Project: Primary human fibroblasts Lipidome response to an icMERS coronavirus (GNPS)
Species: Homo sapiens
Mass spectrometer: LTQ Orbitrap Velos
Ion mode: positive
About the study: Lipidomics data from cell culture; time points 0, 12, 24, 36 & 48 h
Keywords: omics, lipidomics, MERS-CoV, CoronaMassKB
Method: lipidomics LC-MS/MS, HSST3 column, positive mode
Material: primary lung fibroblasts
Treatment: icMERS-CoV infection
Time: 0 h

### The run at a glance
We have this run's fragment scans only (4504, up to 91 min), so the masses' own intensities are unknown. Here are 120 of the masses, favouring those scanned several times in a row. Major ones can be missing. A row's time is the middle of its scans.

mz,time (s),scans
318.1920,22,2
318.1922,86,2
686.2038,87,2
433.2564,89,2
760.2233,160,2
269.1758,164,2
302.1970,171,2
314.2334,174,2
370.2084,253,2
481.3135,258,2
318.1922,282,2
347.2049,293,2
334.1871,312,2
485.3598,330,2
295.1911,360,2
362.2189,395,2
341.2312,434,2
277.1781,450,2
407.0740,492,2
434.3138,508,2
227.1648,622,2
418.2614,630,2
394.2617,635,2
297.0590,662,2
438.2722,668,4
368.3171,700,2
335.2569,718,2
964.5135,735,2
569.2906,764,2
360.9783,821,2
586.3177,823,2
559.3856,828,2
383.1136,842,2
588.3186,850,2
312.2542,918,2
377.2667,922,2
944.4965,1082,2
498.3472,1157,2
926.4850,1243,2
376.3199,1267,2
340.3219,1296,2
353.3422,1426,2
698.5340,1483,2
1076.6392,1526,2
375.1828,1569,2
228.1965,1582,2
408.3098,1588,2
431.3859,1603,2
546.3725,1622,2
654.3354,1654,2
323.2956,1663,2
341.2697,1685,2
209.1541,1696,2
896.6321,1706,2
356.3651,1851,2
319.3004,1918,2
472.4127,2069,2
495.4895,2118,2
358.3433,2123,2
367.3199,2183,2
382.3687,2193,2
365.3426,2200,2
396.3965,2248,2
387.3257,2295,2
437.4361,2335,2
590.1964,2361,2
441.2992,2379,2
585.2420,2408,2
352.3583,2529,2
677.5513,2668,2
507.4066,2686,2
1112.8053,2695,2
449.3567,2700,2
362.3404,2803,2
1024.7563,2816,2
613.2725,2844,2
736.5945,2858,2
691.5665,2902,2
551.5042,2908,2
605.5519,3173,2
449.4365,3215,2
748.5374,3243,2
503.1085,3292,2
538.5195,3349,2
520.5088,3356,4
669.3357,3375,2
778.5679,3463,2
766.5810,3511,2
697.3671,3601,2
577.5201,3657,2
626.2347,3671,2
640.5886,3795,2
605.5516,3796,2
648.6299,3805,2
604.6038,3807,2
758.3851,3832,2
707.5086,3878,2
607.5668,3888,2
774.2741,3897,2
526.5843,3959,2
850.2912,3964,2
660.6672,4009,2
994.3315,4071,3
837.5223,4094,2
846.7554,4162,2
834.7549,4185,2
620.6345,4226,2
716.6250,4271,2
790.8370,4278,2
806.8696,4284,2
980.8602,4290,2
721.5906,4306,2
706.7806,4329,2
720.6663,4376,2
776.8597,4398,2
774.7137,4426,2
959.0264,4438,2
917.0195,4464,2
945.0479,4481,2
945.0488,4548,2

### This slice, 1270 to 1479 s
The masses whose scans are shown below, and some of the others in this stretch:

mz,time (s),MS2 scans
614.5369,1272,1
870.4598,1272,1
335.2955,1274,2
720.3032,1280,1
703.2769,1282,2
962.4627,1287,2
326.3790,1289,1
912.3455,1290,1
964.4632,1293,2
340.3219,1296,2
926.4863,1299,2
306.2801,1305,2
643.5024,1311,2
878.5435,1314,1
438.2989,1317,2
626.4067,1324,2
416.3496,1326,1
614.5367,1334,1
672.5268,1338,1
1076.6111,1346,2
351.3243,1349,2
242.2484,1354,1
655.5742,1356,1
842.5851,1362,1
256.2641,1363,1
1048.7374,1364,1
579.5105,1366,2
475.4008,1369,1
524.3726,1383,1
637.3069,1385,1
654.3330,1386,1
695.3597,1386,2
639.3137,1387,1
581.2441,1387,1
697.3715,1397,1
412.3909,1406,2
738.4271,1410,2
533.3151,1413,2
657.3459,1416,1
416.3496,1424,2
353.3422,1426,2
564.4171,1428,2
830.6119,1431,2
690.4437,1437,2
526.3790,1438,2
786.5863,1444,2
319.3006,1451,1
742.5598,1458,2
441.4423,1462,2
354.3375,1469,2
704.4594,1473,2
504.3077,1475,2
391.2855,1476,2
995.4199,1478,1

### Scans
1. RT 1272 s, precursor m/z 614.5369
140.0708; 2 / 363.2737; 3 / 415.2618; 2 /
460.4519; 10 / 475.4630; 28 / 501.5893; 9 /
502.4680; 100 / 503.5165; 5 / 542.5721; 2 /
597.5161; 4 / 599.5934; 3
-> Reads as inorganic or metal-containing ion. This scan alone may not settle the call.

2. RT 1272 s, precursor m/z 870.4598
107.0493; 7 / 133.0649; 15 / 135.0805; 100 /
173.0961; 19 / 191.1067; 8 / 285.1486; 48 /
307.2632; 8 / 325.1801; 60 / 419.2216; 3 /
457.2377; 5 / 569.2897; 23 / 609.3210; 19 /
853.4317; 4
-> Likely formula C54H60O9 ([M+NH4]+, ion C54H64NO9+).
Chance of each structure for C54H60O9 [M+NH4]+: CC1(C)c2ccc(cc2)OCC(O)COc2ccc(cc2)C(C)(C)c2ccc(cc2)OCC(O)COc2ccc(cc2)C(C)(C)c2ccc(cc2)OCC(O)COc2ccc1cc2 (16%); CC(C)(c1ccc(O)cc1)c1ccc(OCC(O)COc2ccc(C(C)(C)c3ccc(OCC(O)COc4ccc(C(C)(C)c5ccc(OCC6CO6)cc5)cc4)cc3)cc2)cc1 (in silico) (6%); C=C(C)c1ccccc1OCC(O)COc1ccc(C(C)(C)c2ccc(OCC(O)COc3ccc(C(C)(C)c4ccc(OCC(O)COc5ccccc5)cc4)cc3)cc2)cc1 (in silico) (3%); not listed (75%)
Peak assignments: 609.3210 C39H45O6+; 569.2897 C36H41O6+; 457.2377 C30H33O4+; 325.1801 C21H25O3+; 307.2632 C20H35O2+; 285.1486 C18H21O3+; 191.1067 C12H15O2+; 173.0961 C12H13O+; 135.0805 C9H11O+; 133.0649 C9H9O+; 107.0493 C7H7O+

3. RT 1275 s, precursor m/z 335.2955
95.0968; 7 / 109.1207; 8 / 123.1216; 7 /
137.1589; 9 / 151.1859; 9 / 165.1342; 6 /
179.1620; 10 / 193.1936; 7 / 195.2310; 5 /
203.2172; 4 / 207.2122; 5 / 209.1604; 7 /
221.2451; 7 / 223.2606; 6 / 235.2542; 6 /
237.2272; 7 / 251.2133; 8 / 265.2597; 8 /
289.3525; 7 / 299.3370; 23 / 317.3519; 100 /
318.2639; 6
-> Composition C22H39O2+; not identified further. This scan alone may not settle the call. Much of the strong signal is not assigned to this ion.

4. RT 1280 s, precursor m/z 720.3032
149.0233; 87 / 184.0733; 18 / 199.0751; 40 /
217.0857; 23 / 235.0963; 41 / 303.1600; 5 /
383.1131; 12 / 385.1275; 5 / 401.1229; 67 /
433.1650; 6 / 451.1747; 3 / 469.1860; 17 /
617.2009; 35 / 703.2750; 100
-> Ion formula probably C39H46NO12+.
Peak assignments: 703.2750 C39H43O12+ (loss of NH3); 617.2009 C34H33O11+; 469.1860 C26H29O8+; 433.1650 C26H25O6+; 401.1229 C21H21O8+; 385.1275 C21H21O7+; 383.1131 C21H19O7+; 303.1600 C18H23O4+; 235.0963 C13H15O4+; 217.0857 C13H13O3+; 199.0751 C13H11O2+; 149.0233 C8H5O3+

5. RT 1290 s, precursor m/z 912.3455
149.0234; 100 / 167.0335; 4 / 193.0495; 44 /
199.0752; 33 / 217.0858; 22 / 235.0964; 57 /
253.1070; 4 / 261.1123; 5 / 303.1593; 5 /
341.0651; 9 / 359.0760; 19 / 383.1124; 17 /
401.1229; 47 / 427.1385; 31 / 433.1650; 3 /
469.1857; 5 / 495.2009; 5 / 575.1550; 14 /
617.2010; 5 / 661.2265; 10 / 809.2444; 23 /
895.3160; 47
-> Likely formula C49H50O16 ([M+NH4]+, ion C49H54NO16+).
Peak assignments: 895.3160 C49H51O16+ (loss of NH3); 809.2444 C44H41O15+; 661.2265 C36H37O12+; 617.2010 C34H33O11+; 575.1550 C31H27O11+; 495.2009 C28H31O8+; 469.1857 C26H29O8+; 427.1385 C23H23O8+; 401.1229 C21H21O8+; 383.1124 C21H19O7+; 359.0760 C18H15O8+; 341.0651 C18H13O7+; 303.1593 C18H23O4+; 261.1123 C15H17O4+; 235.0964 C13H15O4+; 217.0858 C13H13O3+; 199.0752 C13H11O2+; 193.0495 C10H9O4+; 149.0234 C8H5O3+

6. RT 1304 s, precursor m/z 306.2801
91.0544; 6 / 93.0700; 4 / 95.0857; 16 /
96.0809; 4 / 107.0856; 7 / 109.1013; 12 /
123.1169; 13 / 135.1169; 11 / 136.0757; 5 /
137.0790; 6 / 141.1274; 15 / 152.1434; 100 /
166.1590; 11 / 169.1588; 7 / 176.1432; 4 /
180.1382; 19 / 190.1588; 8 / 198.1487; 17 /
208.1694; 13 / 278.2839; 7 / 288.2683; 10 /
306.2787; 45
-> Composition C20H36NO+; not identified further.
Peak assignments: 306.2787 C20H36NO+ (precursor); 288.2683 C20H34N+ (loss of H2O); 278.2839 C19H36N+ (loss of CO); 208.1694 C13H22NO+ (loss of C7H14); 190.1588 C13H20N+; 180.1382 C11H18NO+; 169.1588 C11H21O+; 166.1590 C11H20N+; 152.1434 C10H18N+; 141.1274 C9H17O+; 136.0757 C8H10NO+; 135.1169 C10H15+; 123.1169 C9H15+; 109.1013 C8H13+; 107.0856 C8H11+; 96.0809 C6H10N+; 95.0857 C7H11+; 93.0700 C7H9+; 91.0544 C7H7+

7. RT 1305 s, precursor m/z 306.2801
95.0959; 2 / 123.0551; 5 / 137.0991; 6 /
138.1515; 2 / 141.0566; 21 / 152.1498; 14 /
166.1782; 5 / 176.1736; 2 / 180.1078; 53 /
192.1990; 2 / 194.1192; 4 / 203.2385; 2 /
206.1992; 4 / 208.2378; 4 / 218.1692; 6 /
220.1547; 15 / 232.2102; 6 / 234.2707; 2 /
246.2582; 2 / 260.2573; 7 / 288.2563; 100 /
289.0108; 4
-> Ion formula probably C20H36NO+. Much of the strong signal is not assigned to this ion.

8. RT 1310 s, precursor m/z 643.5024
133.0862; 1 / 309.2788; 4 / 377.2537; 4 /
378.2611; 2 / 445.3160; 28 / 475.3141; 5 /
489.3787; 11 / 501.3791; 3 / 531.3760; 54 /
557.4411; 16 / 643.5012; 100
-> Formula candidates: C34H67N4O7+, score 0.13. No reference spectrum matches.

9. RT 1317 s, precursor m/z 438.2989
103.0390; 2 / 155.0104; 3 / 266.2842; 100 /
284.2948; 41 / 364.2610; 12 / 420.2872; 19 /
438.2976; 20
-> Lipid LPE O-16:1 (C21H44NO6P, [M+H]+), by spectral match.
Peak assignments: 438.2976 C21H45NO6P+ (precursor); 420.2872 C21H43NO5P+ (loss of H2O); 364.2610 C18H39NO4P+ (loss of C3H6O2); 284.2948 C18H38NO+; 266.2842 C18H36N+; 155.0104 C3H8O5P+

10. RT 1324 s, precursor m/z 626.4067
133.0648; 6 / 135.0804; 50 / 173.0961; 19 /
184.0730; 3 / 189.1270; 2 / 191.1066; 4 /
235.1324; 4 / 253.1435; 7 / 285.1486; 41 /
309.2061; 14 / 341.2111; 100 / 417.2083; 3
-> Likely formula C37H52O7 ([M+NH4]+, ion C37H56NO7+).
Peak assignments: 341.2111 C22H29O3+; 309.2061 C18H29O4+; 285.1486 C18H21O3+; 253.1435 C14H21O4+; 235.1324 C14H19O3+; 173.0961 C12H13O+; 135.0804 C9H11O+; 133.0648 C9H9O+

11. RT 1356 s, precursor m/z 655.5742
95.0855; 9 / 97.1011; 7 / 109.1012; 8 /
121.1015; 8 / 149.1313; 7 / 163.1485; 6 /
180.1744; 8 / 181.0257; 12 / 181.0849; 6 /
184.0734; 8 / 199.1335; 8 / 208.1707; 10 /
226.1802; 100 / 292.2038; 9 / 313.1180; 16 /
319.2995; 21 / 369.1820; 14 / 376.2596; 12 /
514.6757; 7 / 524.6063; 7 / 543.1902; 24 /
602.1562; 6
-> Fragments with one fitting formula: 163.1485 C12H19+, 121.1015 C9H13+, 109.1012 C8H13+, 97.1011 C7H13+, 95.0855 C7H11+. Formula: undetermined. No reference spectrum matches.

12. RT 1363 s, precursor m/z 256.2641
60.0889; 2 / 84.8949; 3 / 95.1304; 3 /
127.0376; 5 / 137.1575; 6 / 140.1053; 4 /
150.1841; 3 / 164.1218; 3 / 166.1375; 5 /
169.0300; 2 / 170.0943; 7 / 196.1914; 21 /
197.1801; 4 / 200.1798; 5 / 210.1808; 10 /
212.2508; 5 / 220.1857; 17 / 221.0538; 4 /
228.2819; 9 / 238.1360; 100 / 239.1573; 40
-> Ion formula probably C16H34NO+. This scan alone may not settle the call.

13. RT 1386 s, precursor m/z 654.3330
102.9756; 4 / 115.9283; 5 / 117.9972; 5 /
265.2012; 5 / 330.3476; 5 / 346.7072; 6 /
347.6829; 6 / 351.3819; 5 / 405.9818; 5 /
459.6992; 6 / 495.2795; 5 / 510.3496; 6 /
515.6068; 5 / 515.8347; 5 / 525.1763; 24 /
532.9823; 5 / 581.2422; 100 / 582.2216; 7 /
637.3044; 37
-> Likely formula C33H50O8P2 ([M+NH4]+, ion C33H54NO8P2+). This scan alone may not settle the call.
Chance of each structure for C33H50O8P2 [M+NH4]+: CC(C)(C)c1ccc(OP2(=O)OCC3(CO2)COP(=O)(Oc2ccc(C(C)(C)C)cc2C(C)(C)C)OC3)c(C(C)(C)C)c1 (28%); not listed (72%)
Peak assignments: 637.3044 C33H51O8P2+ (loss of NH3); 581.2422 C29H43O8P2+ (loss of C4H11N); 495.2795 C27H45O4P2+; 265.2012 C13H29O5+

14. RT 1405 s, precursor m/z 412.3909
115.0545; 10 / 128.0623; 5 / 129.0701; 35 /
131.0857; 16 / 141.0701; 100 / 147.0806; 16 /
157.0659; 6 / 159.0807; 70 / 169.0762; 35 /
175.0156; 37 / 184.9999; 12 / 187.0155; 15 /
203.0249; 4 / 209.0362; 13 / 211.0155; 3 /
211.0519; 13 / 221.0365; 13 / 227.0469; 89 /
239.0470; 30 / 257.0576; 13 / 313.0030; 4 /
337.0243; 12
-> Fragments with one fitting formula: 141.0701 C11H9+, 131.0857 C10H11+, 129.0701 C10H9+, 115.0545 C9H7+. Formula: undetermined. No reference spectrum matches.

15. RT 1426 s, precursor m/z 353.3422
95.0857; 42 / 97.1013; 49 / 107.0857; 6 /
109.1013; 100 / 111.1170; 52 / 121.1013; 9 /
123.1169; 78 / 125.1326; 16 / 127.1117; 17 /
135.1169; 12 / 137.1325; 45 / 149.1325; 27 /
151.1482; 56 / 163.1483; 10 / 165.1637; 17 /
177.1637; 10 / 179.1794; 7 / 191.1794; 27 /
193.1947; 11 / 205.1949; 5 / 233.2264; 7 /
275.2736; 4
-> Likely formula C23H44O2 ([M+H]+, ion C23H45O2+).
Peak assignments: 275.2736 C20H35+; 193.1947 C14H25+; 191.1794 C14H23+; 179.1794 C13H23+; 177.1637 C13H21+; 165.1637 C12H21+; 163.1483 C12H19+; 151.1482 C11H19+; 149.1325 C11H17+; 137.1325 C10H17+; 135.1169 C10H15+; 127.1117 C8H15O+; 125.1326 C9H17+; 123.1169 C9H15+; 121.1013 C9H13+; 111.1170 C8H15+; 109.1013 C8H13+; 107.0857 C8H11+; 97.1013 C7H13+; 95.0857 C7H11+

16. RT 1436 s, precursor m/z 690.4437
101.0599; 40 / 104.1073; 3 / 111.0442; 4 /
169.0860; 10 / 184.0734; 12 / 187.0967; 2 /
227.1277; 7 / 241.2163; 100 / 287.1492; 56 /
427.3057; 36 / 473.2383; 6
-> Formula candidates: C35H64NO12+, score 0.46. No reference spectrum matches.

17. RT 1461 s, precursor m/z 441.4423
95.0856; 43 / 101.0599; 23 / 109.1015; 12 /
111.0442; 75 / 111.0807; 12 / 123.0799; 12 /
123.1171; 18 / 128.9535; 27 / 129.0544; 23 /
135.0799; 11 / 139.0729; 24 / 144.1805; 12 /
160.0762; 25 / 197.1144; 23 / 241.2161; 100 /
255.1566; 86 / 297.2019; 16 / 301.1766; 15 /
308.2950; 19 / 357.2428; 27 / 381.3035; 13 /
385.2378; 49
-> Fragments with one fitting formula: 123.1171 C9H15+, 109.1015 C8H13+, 95.0856 C7H11+. Formula: undetermined. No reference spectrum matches.

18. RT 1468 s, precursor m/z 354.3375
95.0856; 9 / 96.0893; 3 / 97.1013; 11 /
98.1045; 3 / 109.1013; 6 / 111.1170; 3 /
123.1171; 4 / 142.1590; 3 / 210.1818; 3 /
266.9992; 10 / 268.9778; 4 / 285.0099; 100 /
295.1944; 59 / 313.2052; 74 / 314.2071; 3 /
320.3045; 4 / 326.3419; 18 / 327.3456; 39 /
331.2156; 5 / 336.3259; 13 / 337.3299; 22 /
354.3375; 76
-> Ion formula probably C22H44NO2+. Much of the strong signal is not assigned to this ion.

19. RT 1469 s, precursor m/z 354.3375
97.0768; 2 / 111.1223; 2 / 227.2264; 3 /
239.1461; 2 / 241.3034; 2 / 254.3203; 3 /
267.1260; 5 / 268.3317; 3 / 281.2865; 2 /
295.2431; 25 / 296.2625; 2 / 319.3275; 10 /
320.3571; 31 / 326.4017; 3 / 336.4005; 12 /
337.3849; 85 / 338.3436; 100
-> Ion formula probably C22H44NO2+. Much of the strong signal is not assigned to this ion.

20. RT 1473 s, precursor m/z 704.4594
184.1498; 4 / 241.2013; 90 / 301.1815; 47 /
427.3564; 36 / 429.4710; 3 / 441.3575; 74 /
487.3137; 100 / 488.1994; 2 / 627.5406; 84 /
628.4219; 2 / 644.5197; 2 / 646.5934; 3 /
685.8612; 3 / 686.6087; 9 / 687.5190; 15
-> Ion formula probably C36H66NO12+. This scan alone may not settle the call.

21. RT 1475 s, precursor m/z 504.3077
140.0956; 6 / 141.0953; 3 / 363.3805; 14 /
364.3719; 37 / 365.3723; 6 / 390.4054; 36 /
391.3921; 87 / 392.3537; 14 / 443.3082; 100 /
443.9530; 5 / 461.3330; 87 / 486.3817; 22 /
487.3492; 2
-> Composition C23H48NNaO7P+; not identified further. This scan alone may not settle the call.

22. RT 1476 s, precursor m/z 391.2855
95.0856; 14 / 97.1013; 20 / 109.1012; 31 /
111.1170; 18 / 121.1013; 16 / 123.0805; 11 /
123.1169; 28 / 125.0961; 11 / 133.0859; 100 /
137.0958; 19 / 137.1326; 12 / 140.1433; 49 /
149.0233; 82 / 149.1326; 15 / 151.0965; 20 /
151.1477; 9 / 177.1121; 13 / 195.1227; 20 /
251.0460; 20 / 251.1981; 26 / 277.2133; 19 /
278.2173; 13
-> Ion formula probably C24H39O4+.
Chance of each structure: CC1=CC2CC(C)=C(CCC3(C)CCC(C(C)C(=O)O)OO3)C(C)(C)C2CC1 as [M+H]+ (8%); Tasnemoxide A, CC1=C(CCC(C)(O)C=CCC2(C)CCC(C(C)C(=O)O)OO2)C(C)(C)CCC1 as [M+H-H2O]+ (6%); Dioctyl Phthalate, CCCCCCCCOC(=O)c1ccccc1C(=O)OCCCCCCCC as [M+H]+ (3%); not listed (83%)
Peak assignments: 151.1477 C11H19+; 151.0965 C6H15O4+; 149.1326 C11H17+; 149.0233 C8H5O3+; 137.1326 C10H17+; 137.0958 C9H13O+; 125.0961 C8H13O+; 123.1169 C9H15+; 123.0805 C8H11O+; 121.1013 C9H13+; 111.1170 C8H15+; 109.1012 C8H13+; 97.1013 C7H13+; 95.0856 C7H11+

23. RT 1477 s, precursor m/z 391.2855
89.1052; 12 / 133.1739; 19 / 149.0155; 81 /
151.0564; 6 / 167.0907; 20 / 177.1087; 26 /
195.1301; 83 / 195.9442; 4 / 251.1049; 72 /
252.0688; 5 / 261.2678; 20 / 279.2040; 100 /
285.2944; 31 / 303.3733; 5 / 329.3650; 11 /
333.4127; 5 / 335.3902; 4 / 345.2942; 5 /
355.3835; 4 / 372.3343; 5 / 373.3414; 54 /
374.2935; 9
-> Ion formula probably C24H39O4+. This scan alone may not settle the call. Much of the strong signal is not assigned to this ion.

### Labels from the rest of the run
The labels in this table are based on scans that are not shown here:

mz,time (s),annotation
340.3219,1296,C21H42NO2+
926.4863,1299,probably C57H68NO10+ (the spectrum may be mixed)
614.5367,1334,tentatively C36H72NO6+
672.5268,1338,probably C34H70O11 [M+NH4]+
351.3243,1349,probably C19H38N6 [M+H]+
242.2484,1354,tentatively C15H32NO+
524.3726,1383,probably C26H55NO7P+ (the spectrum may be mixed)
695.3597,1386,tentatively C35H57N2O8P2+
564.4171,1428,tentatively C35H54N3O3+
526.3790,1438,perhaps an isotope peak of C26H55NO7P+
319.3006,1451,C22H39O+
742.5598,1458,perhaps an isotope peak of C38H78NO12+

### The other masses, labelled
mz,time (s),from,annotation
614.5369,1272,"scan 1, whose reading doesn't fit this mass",unknown
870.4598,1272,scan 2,probably C54H60O9 [M+NH4]+
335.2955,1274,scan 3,probably C22H39O2+ (the spectrum may be mixed)
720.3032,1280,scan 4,tentatively C39H46NO12+
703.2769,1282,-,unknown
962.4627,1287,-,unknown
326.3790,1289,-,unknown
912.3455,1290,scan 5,probably C49H50O16 [M+NH4]+
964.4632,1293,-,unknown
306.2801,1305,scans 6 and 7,C20H36NO+
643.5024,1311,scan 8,unknown
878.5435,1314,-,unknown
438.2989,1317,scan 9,"putatively LPE O-16:1, C21H44NO6P [M+H]+"
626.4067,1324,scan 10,probably C37H52O7 [M+NH4]+
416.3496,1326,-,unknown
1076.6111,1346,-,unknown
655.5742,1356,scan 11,unknown
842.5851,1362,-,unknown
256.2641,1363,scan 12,tentatively C16H34NO+
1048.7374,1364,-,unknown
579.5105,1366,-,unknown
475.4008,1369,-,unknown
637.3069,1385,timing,probably [M+H]+ of the molecule that gives 654.3330 (C33H50O8P2)
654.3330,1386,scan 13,probably C33H50O8P2 [M+NH4]+
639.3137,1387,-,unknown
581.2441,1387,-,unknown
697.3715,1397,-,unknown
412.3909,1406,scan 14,unknown
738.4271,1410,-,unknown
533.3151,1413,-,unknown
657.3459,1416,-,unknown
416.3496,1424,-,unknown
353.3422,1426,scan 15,probably C23H44O2 [M+H]+
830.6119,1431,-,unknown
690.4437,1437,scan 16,unknown
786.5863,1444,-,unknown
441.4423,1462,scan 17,unknown
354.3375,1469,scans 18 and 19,tentatively C22H44NO2+ (the spectrum may be mixed)
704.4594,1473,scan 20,tentatively C36H66NO12+
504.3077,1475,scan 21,probably C23H48NNaO7P+
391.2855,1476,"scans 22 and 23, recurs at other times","tentatively C24H39O4+ (perhaps background, or a peak's tail)"
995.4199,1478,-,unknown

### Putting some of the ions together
- At 1386 s, 2 masses probably come from one molecule, C33H50O8P2: 654.3330 [M+NH4]+ and 637.3069 [M+H]+.